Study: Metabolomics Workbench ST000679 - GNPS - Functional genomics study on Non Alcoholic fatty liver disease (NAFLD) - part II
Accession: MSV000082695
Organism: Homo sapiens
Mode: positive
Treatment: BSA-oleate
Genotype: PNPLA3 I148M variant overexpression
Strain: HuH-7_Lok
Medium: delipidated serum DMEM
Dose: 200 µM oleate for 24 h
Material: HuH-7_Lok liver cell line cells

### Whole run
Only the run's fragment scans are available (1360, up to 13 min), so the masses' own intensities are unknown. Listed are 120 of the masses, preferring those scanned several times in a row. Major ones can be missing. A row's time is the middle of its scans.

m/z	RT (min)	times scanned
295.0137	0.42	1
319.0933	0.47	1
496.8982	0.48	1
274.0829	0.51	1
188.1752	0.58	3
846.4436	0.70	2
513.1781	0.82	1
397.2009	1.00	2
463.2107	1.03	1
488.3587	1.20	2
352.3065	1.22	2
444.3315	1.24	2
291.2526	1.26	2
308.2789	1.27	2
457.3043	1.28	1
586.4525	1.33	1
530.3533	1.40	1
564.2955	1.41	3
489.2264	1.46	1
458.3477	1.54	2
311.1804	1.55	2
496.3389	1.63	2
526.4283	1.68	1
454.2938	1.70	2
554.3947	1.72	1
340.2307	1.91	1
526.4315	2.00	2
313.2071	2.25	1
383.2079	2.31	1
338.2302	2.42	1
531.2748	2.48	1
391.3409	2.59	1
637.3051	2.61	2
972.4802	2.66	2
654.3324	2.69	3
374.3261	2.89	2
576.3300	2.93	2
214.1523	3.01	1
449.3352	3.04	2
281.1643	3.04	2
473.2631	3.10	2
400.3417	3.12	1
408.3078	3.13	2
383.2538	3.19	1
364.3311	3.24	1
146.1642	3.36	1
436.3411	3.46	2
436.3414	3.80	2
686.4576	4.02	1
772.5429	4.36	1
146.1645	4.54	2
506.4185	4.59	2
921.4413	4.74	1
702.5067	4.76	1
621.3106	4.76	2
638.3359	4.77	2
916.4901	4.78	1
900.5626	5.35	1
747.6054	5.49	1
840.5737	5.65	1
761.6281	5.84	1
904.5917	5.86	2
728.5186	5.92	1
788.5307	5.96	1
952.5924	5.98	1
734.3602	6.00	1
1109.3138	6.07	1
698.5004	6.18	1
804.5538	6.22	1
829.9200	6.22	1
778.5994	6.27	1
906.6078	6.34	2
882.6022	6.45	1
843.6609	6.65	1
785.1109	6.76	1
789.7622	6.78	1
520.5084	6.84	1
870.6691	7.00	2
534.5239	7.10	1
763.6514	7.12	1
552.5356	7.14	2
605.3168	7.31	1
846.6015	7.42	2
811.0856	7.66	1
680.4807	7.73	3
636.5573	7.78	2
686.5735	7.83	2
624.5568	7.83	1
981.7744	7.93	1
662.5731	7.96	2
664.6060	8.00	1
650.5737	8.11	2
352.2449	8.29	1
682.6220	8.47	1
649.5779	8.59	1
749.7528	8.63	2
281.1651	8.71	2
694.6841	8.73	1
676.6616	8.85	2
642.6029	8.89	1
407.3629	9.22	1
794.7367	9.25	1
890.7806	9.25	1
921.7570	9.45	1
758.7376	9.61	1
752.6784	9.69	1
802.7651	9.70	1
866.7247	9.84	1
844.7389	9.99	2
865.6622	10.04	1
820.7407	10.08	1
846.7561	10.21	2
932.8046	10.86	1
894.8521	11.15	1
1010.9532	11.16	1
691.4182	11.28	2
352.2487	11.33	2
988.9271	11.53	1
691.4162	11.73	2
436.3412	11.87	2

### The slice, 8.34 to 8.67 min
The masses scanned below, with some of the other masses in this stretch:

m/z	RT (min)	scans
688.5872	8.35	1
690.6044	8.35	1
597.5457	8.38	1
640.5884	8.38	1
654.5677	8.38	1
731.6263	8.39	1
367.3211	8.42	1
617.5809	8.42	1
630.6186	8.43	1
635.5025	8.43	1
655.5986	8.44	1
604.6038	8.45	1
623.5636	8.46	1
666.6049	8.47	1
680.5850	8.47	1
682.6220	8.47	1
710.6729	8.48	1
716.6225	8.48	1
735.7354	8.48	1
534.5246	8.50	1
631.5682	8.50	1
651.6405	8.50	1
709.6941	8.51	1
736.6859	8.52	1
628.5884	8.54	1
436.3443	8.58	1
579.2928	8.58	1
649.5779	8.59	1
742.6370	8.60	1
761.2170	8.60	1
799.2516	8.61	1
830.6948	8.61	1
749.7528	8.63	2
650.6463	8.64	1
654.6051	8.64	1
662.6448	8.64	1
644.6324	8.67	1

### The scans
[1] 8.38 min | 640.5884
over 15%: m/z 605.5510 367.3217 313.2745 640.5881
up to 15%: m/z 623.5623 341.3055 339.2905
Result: DG 16:0_20:1, C39H74O5, [M+NH4]+; diacylglycerol by its class-specific fragments.
Peaks: m/z 313.2745 C19H37O3+; m/z 339.2905 C21H39O3+; m/z 341.3055 C21H41O3+; m/z 367.3217 C23H43O3+; m/z 605.5510 C39H73O4+ loss of H2O + NH3; m/z 623.5623 C39H75O5+ loss of NH3; m/z 640.5881 precursor

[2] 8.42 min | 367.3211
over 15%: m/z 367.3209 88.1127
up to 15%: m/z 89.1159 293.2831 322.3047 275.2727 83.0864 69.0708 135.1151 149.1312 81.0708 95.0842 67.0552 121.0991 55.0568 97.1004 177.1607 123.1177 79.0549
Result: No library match. No confident formula. Low-mass fragments fit 88.1127 C5H14N+, 83.0864 C6H11+.

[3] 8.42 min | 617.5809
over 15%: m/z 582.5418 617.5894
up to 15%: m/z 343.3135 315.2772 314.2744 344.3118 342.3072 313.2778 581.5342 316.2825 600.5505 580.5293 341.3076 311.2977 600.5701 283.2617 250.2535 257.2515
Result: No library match. Formula candidates: C36H77N2O5+ 0.60. Neutral losses: H2O + NH3 to 582.5418.

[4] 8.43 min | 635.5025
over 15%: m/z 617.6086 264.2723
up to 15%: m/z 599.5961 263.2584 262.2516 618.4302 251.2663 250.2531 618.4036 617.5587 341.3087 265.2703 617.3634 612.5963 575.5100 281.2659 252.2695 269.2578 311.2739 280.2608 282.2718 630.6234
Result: Tentative composition C37H72KO5+. Another ion of the same compound would help confirm this.

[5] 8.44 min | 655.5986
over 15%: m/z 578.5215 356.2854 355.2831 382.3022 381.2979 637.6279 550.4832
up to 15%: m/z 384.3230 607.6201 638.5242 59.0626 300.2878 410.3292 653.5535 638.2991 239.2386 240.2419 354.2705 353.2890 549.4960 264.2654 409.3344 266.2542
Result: Tentative composition C39H79N2O5+. Another ion of the same compound would help confirm this.

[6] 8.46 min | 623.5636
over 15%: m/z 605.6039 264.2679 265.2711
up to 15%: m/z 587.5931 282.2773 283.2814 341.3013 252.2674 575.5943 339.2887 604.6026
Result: Elutes with scan 1, and together they fit one molecule, C39H74O5, as [M+NH4]+ there and [M+H]+ here. So this ion is probably C39H75O5+.

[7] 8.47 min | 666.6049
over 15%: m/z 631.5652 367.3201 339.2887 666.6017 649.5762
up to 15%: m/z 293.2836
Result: The fragments point to diacylglycerol: DG 18:1_20:1, C41H76O5, [M+NH4]+.
Peaks: m/z 339.2887 C21H39O3+; m/z 367.3201 C23H43O3+; m/z 631.5652 C41H75O4+ loss of H2O + NH3; m/z 649.5762 C41H77O5+ loss of NH3; m/z 666.6017 precursor

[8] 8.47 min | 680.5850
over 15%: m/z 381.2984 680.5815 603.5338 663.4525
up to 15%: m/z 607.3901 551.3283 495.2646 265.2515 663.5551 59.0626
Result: Tentative composition C41H78NO6+.
Peaks: m/z 265.2515 C18H33O+; m/z 381.2984 C23H41O4+; m/z 603.5338 C39H71O4+ loss of C2H7NO2; m/z 663.5551 C41H75O6+ loss of NH3; m/z 680.5815 precursor

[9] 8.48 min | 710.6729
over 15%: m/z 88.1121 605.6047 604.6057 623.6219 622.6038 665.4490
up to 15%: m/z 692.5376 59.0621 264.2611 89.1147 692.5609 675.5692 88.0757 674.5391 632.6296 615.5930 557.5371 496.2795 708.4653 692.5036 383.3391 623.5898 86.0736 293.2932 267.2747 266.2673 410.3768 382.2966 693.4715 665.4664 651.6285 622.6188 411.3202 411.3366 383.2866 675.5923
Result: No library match. No confident formula. Low-mass fragments fit 88.1121 C5H14N+, 88.0757 C4H10NO+.

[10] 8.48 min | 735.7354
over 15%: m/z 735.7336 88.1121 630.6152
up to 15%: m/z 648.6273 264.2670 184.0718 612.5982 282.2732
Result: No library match. Formula candidates: C47H95N2O3+ 0.26. Low-mass fragments fit 88.1121 C5H14N+.

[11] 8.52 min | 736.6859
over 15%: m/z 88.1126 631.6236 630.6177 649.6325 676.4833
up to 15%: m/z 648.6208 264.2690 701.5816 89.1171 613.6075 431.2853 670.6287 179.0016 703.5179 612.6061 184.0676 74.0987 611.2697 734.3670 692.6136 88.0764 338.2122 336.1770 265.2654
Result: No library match. Formula candidates: C46H90NO5+ 0.12. Low-mass fragments fit 88.1126 C5H14N+.

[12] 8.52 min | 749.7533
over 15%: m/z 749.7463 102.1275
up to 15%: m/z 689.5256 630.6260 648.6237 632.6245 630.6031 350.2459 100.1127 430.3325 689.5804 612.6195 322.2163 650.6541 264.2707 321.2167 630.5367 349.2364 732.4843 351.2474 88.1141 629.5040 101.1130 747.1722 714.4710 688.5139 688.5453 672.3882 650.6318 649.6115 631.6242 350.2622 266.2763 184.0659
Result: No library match. No confident formula. Low-mass fragments fit 102.1275 C6H16N+, 100.1127 C6H14N+.

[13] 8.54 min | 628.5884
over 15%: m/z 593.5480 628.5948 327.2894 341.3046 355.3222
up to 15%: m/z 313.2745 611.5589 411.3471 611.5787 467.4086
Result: [M+NH4]+ of DG 35:0, C38H74O5 (rule-based lipid annotation).
Peaks: m/z 313.2745 C19H37O3+; m/z 327.2894 C20H39O3+; m/z 341.3046 C21H41O3+; m/z 355.3222 C22H43O3+; m/z 593.5480 C38H73O4+ loss of H2O + NH3

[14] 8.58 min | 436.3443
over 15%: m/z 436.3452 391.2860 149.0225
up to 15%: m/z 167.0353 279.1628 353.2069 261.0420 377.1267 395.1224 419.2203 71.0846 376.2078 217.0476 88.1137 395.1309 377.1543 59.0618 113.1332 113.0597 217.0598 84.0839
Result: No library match. No confident formula. Neutral losses: C2H7N to 391.2860. Low-mass fragments fit 71.0846 C5H11+.

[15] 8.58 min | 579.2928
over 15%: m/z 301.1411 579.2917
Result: Tentative composition C32H44NaO8+. A better scan would help confirm this.
Peaks: m/z 301.1411 C16H22NaO4+; m/z 579.2917 precursor

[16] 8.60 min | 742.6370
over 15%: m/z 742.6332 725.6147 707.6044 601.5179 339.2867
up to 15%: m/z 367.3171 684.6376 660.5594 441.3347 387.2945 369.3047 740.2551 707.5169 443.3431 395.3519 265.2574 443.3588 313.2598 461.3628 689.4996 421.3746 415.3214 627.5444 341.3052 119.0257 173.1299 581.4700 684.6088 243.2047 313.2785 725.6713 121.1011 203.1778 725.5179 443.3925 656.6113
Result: Tentative composition C47H84NO5+. A better scan would help confirm this.

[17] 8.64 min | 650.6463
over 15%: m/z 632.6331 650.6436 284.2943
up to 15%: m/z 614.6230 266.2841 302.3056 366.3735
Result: Tentatively the lipid Cer 42:1;O2 (C42H83NO3, [M+H]+).
Peaks: m/z 266.2841 C18H36N+; m/z 284.2943 C18H38NO+; m/z 302.3056 C18H40NO2+; m/z 614.6230 C42H80NO+ loss of 2 H2O; m/z 632.6331 C42H82NO2+ loss of H2O; m/z 650.6436 precursor

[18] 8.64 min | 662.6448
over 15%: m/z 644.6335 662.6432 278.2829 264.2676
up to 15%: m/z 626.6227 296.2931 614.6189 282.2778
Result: Tentatively the lipid Cer 43:2;O2 (C43H83NO3, [M+H]+).
Peaks: m/z 264.2676 C18H34N+; m/z 278.2829 C19H36N+; m/z 626.6227 C43H80NO+ loss of 2 H2O; m/z 644.6335 C43H82NO2+ loss of H2O; m/z 662.6432 precursor

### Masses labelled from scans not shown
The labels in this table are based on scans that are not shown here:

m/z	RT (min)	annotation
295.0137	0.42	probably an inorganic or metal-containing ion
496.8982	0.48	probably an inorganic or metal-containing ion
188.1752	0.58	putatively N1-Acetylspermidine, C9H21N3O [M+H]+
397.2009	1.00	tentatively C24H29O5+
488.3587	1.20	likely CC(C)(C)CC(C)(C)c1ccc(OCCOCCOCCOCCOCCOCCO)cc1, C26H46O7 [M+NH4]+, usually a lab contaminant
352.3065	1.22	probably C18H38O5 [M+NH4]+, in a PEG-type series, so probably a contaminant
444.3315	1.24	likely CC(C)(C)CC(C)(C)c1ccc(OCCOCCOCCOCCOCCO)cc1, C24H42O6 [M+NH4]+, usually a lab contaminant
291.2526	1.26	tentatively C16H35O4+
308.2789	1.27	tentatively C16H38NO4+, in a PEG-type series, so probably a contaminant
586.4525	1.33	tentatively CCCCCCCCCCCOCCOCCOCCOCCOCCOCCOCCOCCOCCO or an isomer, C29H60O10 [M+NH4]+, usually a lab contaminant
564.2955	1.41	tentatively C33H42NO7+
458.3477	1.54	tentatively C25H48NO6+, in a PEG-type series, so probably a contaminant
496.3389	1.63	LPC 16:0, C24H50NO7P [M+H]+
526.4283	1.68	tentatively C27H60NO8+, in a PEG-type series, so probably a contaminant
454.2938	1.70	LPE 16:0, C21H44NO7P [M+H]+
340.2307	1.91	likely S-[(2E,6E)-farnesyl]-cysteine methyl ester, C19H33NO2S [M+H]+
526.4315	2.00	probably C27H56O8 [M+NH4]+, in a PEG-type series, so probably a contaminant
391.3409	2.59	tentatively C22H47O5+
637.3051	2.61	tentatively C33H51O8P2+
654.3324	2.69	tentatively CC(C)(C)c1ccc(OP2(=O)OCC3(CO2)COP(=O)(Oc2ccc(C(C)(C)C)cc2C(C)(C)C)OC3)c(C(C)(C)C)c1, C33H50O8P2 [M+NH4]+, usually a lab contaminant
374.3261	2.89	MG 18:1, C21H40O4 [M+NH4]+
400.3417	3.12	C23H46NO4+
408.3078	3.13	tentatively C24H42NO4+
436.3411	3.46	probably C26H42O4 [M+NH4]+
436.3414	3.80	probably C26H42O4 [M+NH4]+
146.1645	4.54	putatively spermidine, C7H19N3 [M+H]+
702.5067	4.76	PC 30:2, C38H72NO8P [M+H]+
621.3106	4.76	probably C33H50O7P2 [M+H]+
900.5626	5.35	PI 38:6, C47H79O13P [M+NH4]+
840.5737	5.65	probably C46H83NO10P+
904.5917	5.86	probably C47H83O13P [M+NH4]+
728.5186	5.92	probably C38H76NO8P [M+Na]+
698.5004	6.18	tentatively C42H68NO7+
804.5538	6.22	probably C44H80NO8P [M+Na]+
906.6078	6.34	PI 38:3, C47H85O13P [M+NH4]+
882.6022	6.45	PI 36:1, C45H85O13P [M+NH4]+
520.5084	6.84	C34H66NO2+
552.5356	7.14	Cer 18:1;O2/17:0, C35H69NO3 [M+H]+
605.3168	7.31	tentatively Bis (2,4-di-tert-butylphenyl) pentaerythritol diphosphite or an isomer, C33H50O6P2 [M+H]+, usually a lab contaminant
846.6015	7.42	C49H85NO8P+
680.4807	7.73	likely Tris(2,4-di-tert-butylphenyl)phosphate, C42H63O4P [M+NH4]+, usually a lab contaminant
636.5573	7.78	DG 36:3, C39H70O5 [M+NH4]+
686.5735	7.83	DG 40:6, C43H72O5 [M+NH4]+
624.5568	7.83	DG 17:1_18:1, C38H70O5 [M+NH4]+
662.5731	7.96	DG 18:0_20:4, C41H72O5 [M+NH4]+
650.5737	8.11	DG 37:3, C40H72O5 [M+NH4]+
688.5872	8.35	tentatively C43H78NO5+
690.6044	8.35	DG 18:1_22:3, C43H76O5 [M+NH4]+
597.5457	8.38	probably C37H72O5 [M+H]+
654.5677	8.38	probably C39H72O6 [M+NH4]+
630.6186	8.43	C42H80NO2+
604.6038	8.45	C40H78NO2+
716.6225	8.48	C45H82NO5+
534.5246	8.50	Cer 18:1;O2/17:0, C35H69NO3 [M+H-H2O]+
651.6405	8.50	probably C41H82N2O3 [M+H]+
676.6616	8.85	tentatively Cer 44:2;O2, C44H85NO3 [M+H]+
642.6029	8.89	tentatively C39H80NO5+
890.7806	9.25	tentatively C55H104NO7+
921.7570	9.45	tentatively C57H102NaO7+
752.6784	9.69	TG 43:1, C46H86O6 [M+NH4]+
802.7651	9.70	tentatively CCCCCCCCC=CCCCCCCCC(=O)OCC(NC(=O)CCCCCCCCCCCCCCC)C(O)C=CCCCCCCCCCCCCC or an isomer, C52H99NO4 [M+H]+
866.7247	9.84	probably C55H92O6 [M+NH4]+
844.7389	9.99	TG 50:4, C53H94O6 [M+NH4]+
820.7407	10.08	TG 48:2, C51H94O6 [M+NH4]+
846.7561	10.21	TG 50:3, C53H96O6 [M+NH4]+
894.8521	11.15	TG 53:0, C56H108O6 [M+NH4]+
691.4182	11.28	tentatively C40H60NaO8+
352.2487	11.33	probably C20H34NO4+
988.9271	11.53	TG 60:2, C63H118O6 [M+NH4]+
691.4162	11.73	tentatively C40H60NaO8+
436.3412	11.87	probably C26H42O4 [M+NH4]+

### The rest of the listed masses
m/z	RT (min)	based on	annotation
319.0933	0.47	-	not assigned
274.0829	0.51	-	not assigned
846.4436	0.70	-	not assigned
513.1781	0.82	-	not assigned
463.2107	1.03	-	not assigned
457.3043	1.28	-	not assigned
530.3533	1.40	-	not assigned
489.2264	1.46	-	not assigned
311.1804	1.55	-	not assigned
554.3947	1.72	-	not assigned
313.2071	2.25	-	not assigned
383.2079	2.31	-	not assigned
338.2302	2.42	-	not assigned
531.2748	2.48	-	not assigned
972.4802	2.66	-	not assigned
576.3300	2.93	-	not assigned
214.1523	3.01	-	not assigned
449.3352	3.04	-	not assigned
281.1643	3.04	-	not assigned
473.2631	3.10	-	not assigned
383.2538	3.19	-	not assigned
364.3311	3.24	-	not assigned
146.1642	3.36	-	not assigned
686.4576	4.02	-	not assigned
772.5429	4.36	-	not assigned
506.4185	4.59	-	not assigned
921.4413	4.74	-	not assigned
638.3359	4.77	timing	probably [M+NH4]+ of the molecule that gives 621.3106 (C33H50O7P2)
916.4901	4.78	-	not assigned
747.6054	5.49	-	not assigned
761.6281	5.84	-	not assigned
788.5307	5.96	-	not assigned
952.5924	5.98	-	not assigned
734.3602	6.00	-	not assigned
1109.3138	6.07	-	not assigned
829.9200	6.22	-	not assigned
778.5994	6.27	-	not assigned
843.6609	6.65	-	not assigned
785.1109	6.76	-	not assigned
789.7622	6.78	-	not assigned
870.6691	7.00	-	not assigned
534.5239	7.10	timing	probably [M+H-H2O]+ of the molecule that gives 552.5356 (Cer 18:1;O2/17:0)
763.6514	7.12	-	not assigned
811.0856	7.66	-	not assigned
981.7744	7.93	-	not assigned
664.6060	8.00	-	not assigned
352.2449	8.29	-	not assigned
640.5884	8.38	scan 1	DG 16:0_20:1, C39H74O5 [M+NH4]+
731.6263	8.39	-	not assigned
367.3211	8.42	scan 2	not assigned
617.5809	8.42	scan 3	not assigned
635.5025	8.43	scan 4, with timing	probably [M+K]+ of the molecule that gives 597.5457 (C37H72O5)
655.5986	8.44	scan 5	tentatively C39H79N2O5+
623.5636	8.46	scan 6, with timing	probably [M+H]+ of the molecule that gives 640.5884 (DG 16:0_20:1)
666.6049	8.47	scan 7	DG 18:1_20:1, C41H76O5 [M+NH4]+
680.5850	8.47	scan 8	tentatively C41H78NO6+
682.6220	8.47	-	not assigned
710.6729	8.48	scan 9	not assigned
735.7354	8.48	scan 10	not assigned
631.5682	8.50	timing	probably [M+H-H2O]+ of the molecule that gives 666.6049 (DG 18:1_20:1)
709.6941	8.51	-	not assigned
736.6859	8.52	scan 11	not assigned
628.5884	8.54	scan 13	DG 35:0, C38H74O5 [M+NH4]+
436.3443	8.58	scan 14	not assigned
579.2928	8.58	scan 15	tentatively C32H44NaO8+
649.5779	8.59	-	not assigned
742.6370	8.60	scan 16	tentatively C47H84NO5+
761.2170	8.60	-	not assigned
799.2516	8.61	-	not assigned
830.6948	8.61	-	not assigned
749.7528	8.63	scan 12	not assigned
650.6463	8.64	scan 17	tentatively Cer 42:1;O2, C42H83NO3 [M+H]+
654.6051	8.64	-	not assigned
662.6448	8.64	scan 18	tentatively Cer 43:2;O2, C43H83NO3 [M+H]+
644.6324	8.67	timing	probably [M+H-H2O]+ of the molecule that gives 662.6448 (tentatively Cer 43:2;O2)
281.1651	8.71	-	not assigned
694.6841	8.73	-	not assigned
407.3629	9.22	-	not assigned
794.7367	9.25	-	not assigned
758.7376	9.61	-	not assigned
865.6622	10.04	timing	probably [M+K]+ of the molecule that gives 844.7389 (TG 50:4)
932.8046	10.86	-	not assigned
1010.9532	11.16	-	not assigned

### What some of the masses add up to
- At 4.76 min, 2 masses probably come from one molecule, C33H50O7P2: 621.3106 [M+H]+ and 638.3359 [M+NH4]+.
- At 7.14 min, 2 masses probably come from one molecule, Cer 18:1;O2/17:0 (C35H69NO3): 552.5356 [M+H]+ and 534.5239 [M+H-H2O]+.
- At 8.38 min, 2 masses probably come from one molecule, C37H72O5: 597.5457 [M+H]+ and 635.5025 [M+K]+.
- At 8.38 min, 2 masses probably come from one molecule, DG 16:0_20:1 (C39H74O5): 640.5884 [M+NH4]+ and 623.5636 [M+H]+.
- At 8.47 min, 2 masses probably come from one molecule, DG 18:1_20:1 (C41H76O5): 666.6049 [M+NH4]+ and 631.5682 [M+H-H2O]+.
- At 8.64 min, 2 masses probably come from one molecule, tentatively Cer 43:2;O2 (C43H83NO3): 662.6448 [M+H]+ and 644.6324 [M+H-H2O]+.
- At 9.99 min, 2 masses probably come from one molecule, TG 50:4 (C53H94O6): 844.7389 [M+NH4]+ and 865.6622 [M+K]+.